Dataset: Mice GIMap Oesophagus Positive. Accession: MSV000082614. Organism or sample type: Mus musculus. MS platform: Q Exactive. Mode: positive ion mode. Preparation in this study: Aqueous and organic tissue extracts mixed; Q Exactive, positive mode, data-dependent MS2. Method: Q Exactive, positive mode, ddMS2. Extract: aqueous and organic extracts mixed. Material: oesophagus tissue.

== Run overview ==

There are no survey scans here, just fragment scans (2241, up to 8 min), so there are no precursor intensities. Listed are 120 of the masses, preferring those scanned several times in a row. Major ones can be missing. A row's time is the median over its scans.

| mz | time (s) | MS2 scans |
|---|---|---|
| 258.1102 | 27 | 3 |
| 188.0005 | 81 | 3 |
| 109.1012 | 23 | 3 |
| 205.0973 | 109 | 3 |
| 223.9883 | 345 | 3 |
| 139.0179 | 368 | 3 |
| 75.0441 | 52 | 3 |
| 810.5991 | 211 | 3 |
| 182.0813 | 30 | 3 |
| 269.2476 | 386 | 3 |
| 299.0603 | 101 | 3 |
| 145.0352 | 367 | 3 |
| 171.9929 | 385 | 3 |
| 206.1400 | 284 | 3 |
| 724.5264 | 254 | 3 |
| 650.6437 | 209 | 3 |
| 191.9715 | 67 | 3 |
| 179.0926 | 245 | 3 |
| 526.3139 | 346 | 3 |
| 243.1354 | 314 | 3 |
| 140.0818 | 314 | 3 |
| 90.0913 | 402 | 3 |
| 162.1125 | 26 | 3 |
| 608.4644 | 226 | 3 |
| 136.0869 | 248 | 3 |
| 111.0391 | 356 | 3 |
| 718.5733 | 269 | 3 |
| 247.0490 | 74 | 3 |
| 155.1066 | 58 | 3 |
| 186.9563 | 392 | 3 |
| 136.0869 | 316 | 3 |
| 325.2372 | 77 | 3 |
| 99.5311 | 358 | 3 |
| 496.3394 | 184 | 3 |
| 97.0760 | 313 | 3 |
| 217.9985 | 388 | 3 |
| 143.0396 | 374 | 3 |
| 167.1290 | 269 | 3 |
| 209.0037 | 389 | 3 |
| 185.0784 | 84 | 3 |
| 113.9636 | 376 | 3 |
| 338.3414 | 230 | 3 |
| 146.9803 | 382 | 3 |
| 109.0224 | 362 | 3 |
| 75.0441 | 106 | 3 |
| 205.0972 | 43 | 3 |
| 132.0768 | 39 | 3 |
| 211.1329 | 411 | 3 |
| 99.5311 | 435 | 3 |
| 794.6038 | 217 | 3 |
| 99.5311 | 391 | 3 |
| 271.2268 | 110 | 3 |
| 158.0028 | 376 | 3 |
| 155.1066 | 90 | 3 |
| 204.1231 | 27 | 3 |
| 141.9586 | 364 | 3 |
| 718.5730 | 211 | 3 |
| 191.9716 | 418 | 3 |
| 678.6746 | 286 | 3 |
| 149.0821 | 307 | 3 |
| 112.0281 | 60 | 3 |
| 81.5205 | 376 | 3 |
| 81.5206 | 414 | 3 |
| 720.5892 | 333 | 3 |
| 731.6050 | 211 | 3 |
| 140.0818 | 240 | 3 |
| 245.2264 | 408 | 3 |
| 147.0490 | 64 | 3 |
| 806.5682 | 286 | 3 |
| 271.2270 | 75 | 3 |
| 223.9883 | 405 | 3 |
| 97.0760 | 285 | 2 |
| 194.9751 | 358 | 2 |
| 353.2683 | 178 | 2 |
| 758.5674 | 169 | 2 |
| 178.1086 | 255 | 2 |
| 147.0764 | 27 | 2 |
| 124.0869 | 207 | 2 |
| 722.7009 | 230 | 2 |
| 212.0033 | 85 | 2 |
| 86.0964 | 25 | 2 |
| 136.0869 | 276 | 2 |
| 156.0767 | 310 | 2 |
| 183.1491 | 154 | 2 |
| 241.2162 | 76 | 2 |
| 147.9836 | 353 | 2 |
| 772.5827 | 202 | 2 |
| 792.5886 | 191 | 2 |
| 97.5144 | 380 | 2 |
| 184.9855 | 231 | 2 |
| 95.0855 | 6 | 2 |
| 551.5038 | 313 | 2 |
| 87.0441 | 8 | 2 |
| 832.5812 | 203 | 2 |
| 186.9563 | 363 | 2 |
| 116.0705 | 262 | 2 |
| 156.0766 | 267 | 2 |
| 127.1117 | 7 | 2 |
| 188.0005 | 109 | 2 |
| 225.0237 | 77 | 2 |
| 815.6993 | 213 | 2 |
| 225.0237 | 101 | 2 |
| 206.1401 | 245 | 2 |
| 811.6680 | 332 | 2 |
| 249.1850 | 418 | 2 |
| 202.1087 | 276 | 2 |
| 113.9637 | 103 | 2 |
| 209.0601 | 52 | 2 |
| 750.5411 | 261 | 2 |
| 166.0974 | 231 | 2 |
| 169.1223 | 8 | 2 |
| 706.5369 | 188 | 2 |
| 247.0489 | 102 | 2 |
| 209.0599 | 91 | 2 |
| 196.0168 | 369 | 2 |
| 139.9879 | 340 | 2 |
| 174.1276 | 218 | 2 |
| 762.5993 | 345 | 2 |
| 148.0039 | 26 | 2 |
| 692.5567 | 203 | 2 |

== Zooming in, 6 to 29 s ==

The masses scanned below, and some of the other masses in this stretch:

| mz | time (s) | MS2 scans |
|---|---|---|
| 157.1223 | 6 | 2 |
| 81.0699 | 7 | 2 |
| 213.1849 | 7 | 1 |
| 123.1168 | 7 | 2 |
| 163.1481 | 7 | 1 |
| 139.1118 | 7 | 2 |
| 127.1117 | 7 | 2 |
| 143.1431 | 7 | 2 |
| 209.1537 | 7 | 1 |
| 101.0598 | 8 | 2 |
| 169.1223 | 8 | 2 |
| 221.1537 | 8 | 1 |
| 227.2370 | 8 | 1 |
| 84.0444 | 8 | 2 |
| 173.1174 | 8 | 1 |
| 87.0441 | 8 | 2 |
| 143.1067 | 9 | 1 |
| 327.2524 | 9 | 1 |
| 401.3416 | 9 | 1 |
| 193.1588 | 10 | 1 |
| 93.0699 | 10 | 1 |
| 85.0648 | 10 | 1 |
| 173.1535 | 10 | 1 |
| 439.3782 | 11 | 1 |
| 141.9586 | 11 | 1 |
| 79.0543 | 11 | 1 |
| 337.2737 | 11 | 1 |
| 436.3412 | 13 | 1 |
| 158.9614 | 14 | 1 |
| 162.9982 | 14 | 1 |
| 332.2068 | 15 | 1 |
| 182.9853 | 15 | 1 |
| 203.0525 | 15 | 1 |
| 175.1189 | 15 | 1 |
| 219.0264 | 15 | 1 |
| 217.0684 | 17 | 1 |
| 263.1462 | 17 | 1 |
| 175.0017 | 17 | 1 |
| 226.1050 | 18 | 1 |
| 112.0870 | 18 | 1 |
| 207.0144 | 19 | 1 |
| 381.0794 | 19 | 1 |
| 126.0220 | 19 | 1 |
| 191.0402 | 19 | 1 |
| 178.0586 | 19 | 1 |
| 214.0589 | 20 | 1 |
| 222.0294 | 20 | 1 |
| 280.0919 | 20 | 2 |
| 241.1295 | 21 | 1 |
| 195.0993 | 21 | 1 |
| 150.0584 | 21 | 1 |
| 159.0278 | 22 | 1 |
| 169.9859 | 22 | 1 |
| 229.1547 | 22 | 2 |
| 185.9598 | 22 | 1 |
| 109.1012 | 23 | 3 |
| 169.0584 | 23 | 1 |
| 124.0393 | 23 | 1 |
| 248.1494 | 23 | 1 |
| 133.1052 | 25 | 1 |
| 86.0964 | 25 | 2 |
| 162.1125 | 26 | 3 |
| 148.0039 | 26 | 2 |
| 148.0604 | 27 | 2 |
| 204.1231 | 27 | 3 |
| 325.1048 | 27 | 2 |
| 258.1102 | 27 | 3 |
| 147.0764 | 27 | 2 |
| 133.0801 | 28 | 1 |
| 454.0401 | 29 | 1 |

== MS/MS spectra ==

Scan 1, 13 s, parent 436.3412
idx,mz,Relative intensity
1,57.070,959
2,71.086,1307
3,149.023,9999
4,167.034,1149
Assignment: C26H46NO4+; most likely C26H42O4 as [M+NH4]+. No structure assigned. Confidence 0.93. Likely class: Benzene and substituted derivatives.
Peak formulas, by exact mass:
57.070 = C4H9+
71.086 = C5H11+
149.023 = C8H5O3+
167.034 = C8H7O4+
Ranked candidates for C26H42O4 [M+NH4]+:
Dinonyl phthalate, CCCCCCCCCOC(=O)c1ccccc1C(=O)OCCCCCCCCC, p=11%
Octyl decyl phthalate, CCCCCCCCCCOC(=O)c1ccccc1C(=O)OCCCCCCCC, p=5%
1-O-heptyl 2-O-undecyl benzene-1,2-dicarboxylate, CCCCCCCCCCCOC(=O)c1ccccc1C(=O)OCCCCCCC, p=4%
bis(2-ethylheptyl) benzene-1,2-dicarboxylate, CCCCCC(CC)COC(=O)c1ccccc1C(=O)OCC(CC)CCCCC, p=3%
not listed, p=77%

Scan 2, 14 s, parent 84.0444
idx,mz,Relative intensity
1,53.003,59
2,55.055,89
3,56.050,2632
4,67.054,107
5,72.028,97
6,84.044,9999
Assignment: C4H6NO+; most likely C4H5NO as [M+H]+. No structure assigned. Confidence 0.80.
Peak formulas, by exact mass:
56.050 = C3H6N+
84.044 = precursor

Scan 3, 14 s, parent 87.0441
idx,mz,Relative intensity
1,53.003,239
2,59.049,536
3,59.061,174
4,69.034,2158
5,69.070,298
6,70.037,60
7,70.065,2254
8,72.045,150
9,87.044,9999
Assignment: Losses from the precursor: H2O to 69.034, CO to 59.049. Small ions: 69.034 C4H5O+, 59.049 C3H7O+.

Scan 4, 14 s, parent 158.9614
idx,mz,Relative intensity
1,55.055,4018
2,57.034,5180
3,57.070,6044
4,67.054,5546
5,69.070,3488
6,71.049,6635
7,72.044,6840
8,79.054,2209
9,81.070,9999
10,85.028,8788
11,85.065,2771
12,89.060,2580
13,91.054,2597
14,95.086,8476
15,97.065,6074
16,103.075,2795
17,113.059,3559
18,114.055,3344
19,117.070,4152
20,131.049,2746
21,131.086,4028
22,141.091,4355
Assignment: Reads as salt cluster ion. A better scan would help confirm this. Confidence 0.95.

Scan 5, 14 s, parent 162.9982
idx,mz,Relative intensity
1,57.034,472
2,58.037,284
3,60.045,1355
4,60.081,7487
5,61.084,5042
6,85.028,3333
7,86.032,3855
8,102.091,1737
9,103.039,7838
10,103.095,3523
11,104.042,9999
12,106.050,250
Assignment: Unassigned.

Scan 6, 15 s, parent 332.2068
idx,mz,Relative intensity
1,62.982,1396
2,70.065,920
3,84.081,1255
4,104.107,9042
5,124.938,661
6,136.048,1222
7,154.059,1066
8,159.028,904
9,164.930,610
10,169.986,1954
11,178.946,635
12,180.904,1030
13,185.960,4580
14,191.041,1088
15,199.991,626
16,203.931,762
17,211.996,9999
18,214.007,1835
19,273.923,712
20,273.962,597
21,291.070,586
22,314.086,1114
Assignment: Best ion formula, uncertain: C16H30NO6+. The call may need more than this one scan. Much of the strong signal is not assigned to this ion.

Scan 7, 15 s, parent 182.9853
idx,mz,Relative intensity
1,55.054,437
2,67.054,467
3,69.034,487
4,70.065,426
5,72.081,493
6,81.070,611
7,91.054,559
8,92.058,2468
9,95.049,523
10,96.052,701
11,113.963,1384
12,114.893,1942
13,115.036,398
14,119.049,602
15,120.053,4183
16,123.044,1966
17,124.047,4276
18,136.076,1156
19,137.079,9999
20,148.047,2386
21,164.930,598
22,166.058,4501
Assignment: Reads as inorganic or metal-containing ion. A better scan would help confirm this. Confidence 0.78.

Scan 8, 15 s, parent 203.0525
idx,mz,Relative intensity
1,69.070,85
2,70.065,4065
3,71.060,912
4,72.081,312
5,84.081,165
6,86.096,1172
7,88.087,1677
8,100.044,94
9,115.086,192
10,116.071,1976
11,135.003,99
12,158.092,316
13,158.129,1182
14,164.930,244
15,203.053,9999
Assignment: Small ions: 71.060 C3H7N2+.

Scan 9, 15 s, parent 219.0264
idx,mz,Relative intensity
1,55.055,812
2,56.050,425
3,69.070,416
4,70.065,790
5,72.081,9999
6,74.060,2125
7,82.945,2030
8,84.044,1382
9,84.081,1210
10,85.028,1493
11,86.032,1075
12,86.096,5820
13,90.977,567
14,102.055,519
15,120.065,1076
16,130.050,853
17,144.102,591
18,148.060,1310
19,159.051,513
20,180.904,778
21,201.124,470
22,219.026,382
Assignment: Small ions: 130.050 C5H8NO3+, 102.055 C4H8NO2+, 85.028 C4H5O2+, 84.044 C4H6NO+, 74.060 C3H8NO+, 70.065 C4H8N+.

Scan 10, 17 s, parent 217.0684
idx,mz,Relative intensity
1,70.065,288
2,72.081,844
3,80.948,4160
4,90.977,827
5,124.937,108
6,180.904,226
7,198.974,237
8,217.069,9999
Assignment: Reads as inorganic or metal-containing ion. A better scan would help confirm this. Confidence 0.78.

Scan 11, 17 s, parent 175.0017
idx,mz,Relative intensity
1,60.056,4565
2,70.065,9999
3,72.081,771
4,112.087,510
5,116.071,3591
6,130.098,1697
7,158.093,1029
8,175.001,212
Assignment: Best ion formula, uncertain: C5H4KN4O+. Another ion of the same compound would help confirm this. Much of the strong signal is not assigned to this ion.

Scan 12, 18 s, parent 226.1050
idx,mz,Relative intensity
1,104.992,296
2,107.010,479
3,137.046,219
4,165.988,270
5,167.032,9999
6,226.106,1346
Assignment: Likely Acetylcarnitine, CC(=O)OC(CC(=O)O)C[N+](C)(C)C (C9H17NO4, [M+Na]+). Confidence 0.78.
Peak formulas, by exact mass:
107.010 = C4H4NaO2+
167.032 = C6H8NaO4+
226.106 = precursor
Ranked candidates for C9H18NO4 [M+Na]+:
Acetylcarnitine, CC(=O)OC(CC(=O)O)C[N+](C)(C)C, p=78%
not listed, p=22%

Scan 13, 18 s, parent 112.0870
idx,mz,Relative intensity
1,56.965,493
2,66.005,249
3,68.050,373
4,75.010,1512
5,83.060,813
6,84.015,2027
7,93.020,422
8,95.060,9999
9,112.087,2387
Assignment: C5H9N3, seen as [M+H]+; assigned to Histamine, NCCc1c[nH]cn1. Confidence 0.93. Likely class: Organonitrogen compounds.
Peak formulas, by exact mass:
83.060 = C4H7N2+
95.060 = C5H7N2+
112.087 = precursor
Ranked candidates for C5H9N3 [M+H]+:
Histamine, NCCc1c[nH]cn1, p=93%
not listed, p=7%

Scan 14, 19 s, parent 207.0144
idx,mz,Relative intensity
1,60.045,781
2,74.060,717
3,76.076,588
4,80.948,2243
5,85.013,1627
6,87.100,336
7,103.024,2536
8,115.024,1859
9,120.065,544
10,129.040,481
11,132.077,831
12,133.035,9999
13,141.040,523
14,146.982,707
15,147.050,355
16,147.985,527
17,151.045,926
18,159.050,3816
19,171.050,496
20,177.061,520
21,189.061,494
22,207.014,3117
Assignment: No confident match or formula.

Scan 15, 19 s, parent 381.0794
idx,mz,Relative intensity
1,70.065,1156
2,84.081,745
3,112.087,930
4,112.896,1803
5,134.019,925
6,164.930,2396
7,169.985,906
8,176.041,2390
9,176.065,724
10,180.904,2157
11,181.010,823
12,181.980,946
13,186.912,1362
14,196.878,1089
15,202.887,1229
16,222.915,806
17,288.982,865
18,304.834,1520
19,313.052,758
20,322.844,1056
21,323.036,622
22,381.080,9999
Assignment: Reads as inorganic or metal-containing ion. A better scan would help confirm this. Confidence 0.78.

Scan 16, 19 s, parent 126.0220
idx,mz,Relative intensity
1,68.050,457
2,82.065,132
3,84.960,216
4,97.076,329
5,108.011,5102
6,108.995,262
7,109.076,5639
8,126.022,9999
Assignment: C2H7NO3S, seen as [M+H]+; assigned to Taurine, NCCS(=O)(=O)O.

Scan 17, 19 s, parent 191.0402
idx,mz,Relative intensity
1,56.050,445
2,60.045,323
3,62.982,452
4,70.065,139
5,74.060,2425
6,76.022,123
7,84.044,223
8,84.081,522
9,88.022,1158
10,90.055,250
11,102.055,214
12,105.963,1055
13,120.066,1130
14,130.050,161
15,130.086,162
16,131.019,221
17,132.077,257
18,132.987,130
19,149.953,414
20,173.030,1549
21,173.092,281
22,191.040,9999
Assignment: Losses from the precursor: H2O to 173.030. Small ions: 120.066 C4H10NO3+.

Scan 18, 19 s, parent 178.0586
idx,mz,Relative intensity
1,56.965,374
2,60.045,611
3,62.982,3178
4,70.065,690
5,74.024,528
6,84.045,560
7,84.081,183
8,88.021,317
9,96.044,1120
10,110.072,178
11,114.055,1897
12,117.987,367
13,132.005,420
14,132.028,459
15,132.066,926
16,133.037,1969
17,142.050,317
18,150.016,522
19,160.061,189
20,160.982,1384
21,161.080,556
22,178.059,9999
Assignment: Composition C6H9N3NaO2+; not identified further. Confidence 0.95. Likely class: Carboxylic acids and derivatives.
Peak formulas, by exact mass:
60.045 = C2H6NO+
70.065 = C4H8N+
74.024 = C2H4NO2+
84.045 = C4H6NO+
96.044 = C5H6NO+
110.072 = C5H8N3+
114.055 = C5H8NO2+
132.005 = C5H3NNaO2+
133.037 = C5H6N2NaO+
178.059 = precursor

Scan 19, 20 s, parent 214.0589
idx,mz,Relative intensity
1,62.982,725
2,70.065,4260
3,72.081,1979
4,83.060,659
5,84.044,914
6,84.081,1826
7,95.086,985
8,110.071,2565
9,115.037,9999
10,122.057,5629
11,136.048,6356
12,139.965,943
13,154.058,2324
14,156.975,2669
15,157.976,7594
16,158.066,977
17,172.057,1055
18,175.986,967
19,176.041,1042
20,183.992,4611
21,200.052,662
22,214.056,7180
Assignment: Composition C6H13KN3O3+; not identified further. Another ion of the same compound would help confirm this.

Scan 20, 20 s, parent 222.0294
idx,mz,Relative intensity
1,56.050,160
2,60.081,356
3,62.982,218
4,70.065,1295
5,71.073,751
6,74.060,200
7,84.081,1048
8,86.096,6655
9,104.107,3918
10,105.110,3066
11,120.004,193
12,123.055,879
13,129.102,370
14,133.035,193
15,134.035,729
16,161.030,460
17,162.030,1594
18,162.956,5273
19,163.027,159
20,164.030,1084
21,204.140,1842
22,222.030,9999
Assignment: Likely Phosphocholine, C[N+](C)(C)CCOP(=O)([O-])O (C5H14NO4P, [M+K]+). Confidence 0.77.
Peak formulas, by exact mass:
60.081 = C3H10N+ protonated trimethylamine
70.065 = C4H8N+
84.081 = C5H10N+
86.096 = C5H12N+
104.107 = C5H14NO+ choline
162.956 = C2H5KO4P+
222.030 = precursor
Ranked candidates for C5H14NO4P [M+K]+:
Phosphocholine, C[N+](C)(C)CCOP(=O)([O-])O, p=77%
not listed, p=23%

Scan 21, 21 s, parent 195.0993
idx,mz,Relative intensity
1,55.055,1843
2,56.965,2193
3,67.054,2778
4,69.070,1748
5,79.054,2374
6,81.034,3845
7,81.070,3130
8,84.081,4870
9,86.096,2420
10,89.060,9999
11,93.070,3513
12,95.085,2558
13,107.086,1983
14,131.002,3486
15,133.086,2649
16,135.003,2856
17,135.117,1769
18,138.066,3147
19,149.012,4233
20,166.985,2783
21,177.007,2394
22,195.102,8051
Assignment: Small ions: 138.066 C6H8N3O+, 133.086 C6H13O3+, 95.085 C7H11+, 89.060 C4H9O2+, 86.096 C5H12N+, 84.081 C5H10N+, 81.070 C6H9+, 69.070 C5H9+, 67.054 C5H7+, 55.055 C4H7+.

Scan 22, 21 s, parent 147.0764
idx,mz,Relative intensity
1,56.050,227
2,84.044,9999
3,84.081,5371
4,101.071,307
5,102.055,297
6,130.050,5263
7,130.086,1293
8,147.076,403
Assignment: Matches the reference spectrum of Glutamine. Formula C5H10N2O3, ion [M+H]+, structure N=C(O)CCC(N)C(=O)O. No standard was run, so an isomer is possible. Class: Organic acids and derivatives > Carboxylic acids and derivatives.
Peak formulas, by exact mass:
56.050 = C3H6N+
84.044 = C4H6NO+
101.071 = C4H9N2O+
102.055 = C4H8NO2+
130.050 = C5H8NO3+
147.076 = precursor

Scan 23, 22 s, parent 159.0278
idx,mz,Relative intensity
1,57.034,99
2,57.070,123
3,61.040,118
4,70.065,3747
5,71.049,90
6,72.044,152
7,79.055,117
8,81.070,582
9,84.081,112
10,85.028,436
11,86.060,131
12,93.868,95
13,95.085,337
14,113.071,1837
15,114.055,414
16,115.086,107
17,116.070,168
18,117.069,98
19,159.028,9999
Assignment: Best ion formula, uncertain: C5H4N4NaO+. Possibly formed in the source.

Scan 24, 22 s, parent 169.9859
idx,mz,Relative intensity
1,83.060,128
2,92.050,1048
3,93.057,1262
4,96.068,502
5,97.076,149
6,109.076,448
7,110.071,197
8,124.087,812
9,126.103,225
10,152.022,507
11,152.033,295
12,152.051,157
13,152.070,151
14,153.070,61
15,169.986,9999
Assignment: Appears at about the same time as scan 16, and the two masses fit one molecule, C2H7NO3S, as [M+H]+ there and [M+2Na-H]+ here. From this scan alone: No confident match or formula.

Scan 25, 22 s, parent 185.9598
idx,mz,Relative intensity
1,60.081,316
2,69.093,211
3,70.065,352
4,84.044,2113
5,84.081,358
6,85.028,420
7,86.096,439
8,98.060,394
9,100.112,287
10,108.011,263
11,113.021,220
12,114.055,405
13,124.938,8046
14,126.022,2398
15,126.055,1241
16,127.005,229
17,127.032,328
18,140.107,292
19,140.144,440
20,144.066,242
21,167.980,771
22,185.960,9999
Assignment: Unassigned.

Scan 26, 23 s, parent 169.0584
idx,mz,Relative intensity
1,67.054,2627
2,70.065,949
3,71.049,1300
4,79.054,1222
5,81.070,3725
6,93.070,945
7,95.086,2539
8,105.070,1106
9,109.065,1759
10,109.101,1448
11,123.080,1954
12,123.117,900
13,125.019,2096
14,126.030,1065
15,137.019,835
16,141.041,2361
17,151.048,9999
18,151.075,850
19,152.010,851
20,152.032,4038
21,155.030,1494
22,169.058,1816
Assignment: Comes out with scan 22, and together they fit one molecule, C5H10N2O3, as [M+H]+ there and [M+Na]+ here. [M+Na]+ of C5H10N2O3; best candidate, uncertain: Glutamine, NC(=O)CCC(N)C(=O)O.

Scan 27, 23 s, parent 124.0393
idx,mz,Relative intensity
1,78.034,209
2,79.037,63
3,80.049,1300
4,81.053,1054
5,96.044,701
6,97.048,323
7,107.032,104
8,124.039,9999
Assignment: Likely nicotinic acid, O=C(O)c1cccnc1 (C6H5NO2, [M+H]+). Confidence 0.85. Likely class: Pyridines and derivatives.
Peak formulas, by exact mass:
78.034 = C5H4N+
80.049 = C5H6N+
96.044 = C5H6NO+
124.039 = precursor
Ranked candidates for C6H5NO2 [M+H]+:
nicotinic acid, O=C(O)c1cccnc1, p=85%
not listed, p=15%

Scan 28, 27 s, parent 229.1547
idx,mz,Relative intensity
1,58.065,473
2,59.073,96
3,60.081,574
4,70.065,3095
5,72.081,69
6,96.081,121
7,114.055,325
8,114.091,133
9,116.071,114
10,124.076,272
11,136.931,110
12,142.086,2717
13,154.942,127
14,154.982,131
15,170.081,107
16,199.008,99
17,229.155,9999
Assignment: [M]+ of C11H21N2O3; best candidate, uncertain: Tmap, CC(C(=O)N1CCCC1C(=O)[O-])[N+](C)(C)C. Confidence 0.69. Likely class: Carboxylic acids and derivatives.
Peak formulas, by exact mass:
58.065 = C3H8N+
60.081 = C3H10N+
70.065 = C4H8N+
114.055 = C5H8NO2+
114.091 = C6H12NO+
124.076 = C7H10NO+
142.086 = C7H12NO2+
229.155 = precursor
Ranked candidates for C11H20N2O3 [M]+:
Tmap, CC(C(=O)N1CCCC1C(=O)[O-])[N+](C)(C)C, p=69%
not listed, p=31%

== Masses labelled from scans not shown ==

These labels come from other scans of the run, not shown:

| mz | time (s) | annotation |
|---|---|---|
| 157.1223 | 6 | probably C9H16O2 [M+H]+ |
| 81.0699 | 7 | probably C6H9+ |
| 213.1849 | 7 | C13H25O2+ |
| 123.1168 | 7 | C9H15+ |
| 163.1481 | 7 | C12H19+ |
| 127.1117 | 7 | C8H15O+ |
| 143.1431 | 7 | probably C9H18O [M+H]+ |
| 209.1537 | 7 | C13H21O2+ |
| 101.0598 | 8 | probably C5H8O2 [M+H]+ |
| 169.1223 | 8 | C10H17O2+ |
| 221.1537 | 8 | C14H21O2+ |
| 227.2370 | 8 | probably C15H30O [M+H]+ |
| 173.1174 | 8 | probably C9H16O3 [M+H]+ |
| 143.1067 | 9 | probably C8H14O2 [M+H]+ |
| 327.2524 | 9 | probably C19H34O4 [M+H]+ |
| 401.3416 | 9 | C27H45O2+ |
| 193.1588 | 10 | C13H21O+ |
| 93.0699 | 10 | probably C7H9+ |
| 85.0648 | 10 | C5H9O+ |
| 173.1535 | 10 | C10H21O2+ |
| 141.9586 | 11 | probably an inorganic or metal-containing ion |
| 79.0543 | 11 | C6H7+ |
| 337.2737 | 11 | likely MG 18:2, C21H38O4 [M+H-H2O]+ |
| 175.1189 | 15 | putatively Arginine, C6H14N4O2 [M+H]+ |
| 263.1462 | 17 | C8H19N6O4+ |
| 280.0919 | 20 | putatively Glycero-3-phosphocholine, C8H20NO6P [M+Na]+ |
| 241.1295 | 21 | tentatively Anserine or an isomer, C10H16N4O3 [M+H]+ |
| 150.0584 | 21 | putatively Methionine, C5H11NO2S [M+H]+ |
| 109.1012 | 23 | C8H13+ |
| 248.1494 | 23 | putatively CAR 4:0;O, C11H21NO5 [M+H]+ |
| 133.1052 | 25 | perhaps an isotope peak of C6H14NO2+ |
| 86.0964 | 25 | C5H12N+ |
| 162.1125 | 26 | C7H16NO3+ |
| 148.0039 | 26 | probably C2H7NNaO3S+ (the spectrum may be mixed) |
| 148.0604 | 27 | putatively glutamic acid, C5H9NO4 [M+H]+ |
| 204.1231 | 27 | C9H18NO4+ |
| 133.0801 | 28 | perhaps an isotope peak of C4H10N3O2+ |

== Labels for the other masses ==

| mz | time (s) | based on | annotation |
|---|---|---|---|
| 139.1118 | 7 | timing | probably [M+H-H2O]+ of the molecule that gives 157.1223 (C9H16O2) |
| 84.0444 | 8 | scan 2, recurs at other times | probably C4H5NO [M+H]+ (perhaps background, or a peak's tail) |
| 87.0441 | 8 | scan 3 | no label |
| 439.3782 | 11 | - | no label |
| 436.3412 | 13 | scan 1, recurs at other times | probably C26H42O4 [M+NH4]+ (perhaps background, or a peak's tail) |
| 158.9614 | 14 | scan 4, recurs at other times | probably a salt cluster ion (perhaps background, or a peak's tail) |
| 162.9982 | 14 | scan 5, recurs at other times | no label (perhaps background, or a peak's tail) |
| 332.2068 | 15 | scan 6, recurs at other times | tentatively C16H30NO6+ (the spectrum may be mixed) (perhaps background, or a peak's tail) |
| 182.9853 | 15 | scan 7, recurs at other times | probably an inorganic or metal-containing ion (perhaps background, or a peak's tail) |
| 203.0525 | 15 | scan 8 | no label |
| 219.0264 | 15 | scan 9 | no label |
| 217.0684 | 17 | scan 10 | probably an inorganic or metal-containing ion |
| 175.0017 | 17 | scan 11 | tentatively C5H4KN4O+ (the spectrum may be mixed) |
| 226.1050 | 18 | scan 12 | likely Acetylcarnitine, C9H17NO4 [M+Na]+ |
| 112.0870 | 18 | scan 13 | Histamine, C5H9N3 [M+H]+ |
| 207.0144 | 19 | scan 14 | no label |
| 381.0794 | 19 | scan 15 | probably an inorganic or metal-containing ion |
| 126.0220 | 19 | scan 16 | likely Taurine, C2H7NO3S [M+H]+ |
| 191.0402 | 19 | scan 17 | no label |
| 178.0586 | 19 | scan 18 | C6H9N3NaO2+ |
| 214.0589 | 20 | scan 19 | probably C6H13KN3O3+ |
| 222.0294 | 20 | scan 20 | likely Phosphocholine, C5H14NO4P [M+K]+ |
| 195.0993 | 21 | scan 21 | no label |
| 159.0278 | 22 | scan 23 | tentatively C5H4N4NaO+ |
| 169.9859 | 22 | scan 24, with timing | probably [M+2Na-H]+ of the molecule that gives 126.0220 (likely Taurine) |
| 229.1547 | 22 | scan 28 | tentatively Tmap, C11H21N2O3 [M]+ |
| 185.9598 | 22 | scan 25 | no label |
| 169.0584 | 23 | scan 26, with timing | probably [M+Na]+ of the molecule that gives 147.0764 (putatively Glutamine) |
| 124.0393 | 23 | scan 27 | likely nicotinic acid, C6H5NO2 [M+H]+ |
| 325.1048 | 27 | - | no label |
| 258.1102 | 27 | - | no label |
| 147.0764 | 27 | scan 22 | putatively Glutamine, C5H10N2O3 [M+H]+ |
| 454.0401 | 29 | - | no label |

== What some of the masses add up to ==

- At 6 s, 2 masses probably come from one molecule, C9H16O2: 157.1223 [M+H]+ and 139.1118 [M+H-H2O]+.
- At 19 s, 2 masses probably come from one molecule, likely Taurine (C2H7NO3S): 126.0220 [M+H]+ and 169.9859 [M+2Na-H]+.
- At 27 s, 2 masses probably come from one molecule, putatively Glutamine (C5H10N2O3): 147.0764 [M+H]+ and 169.0584 [M+Na]+.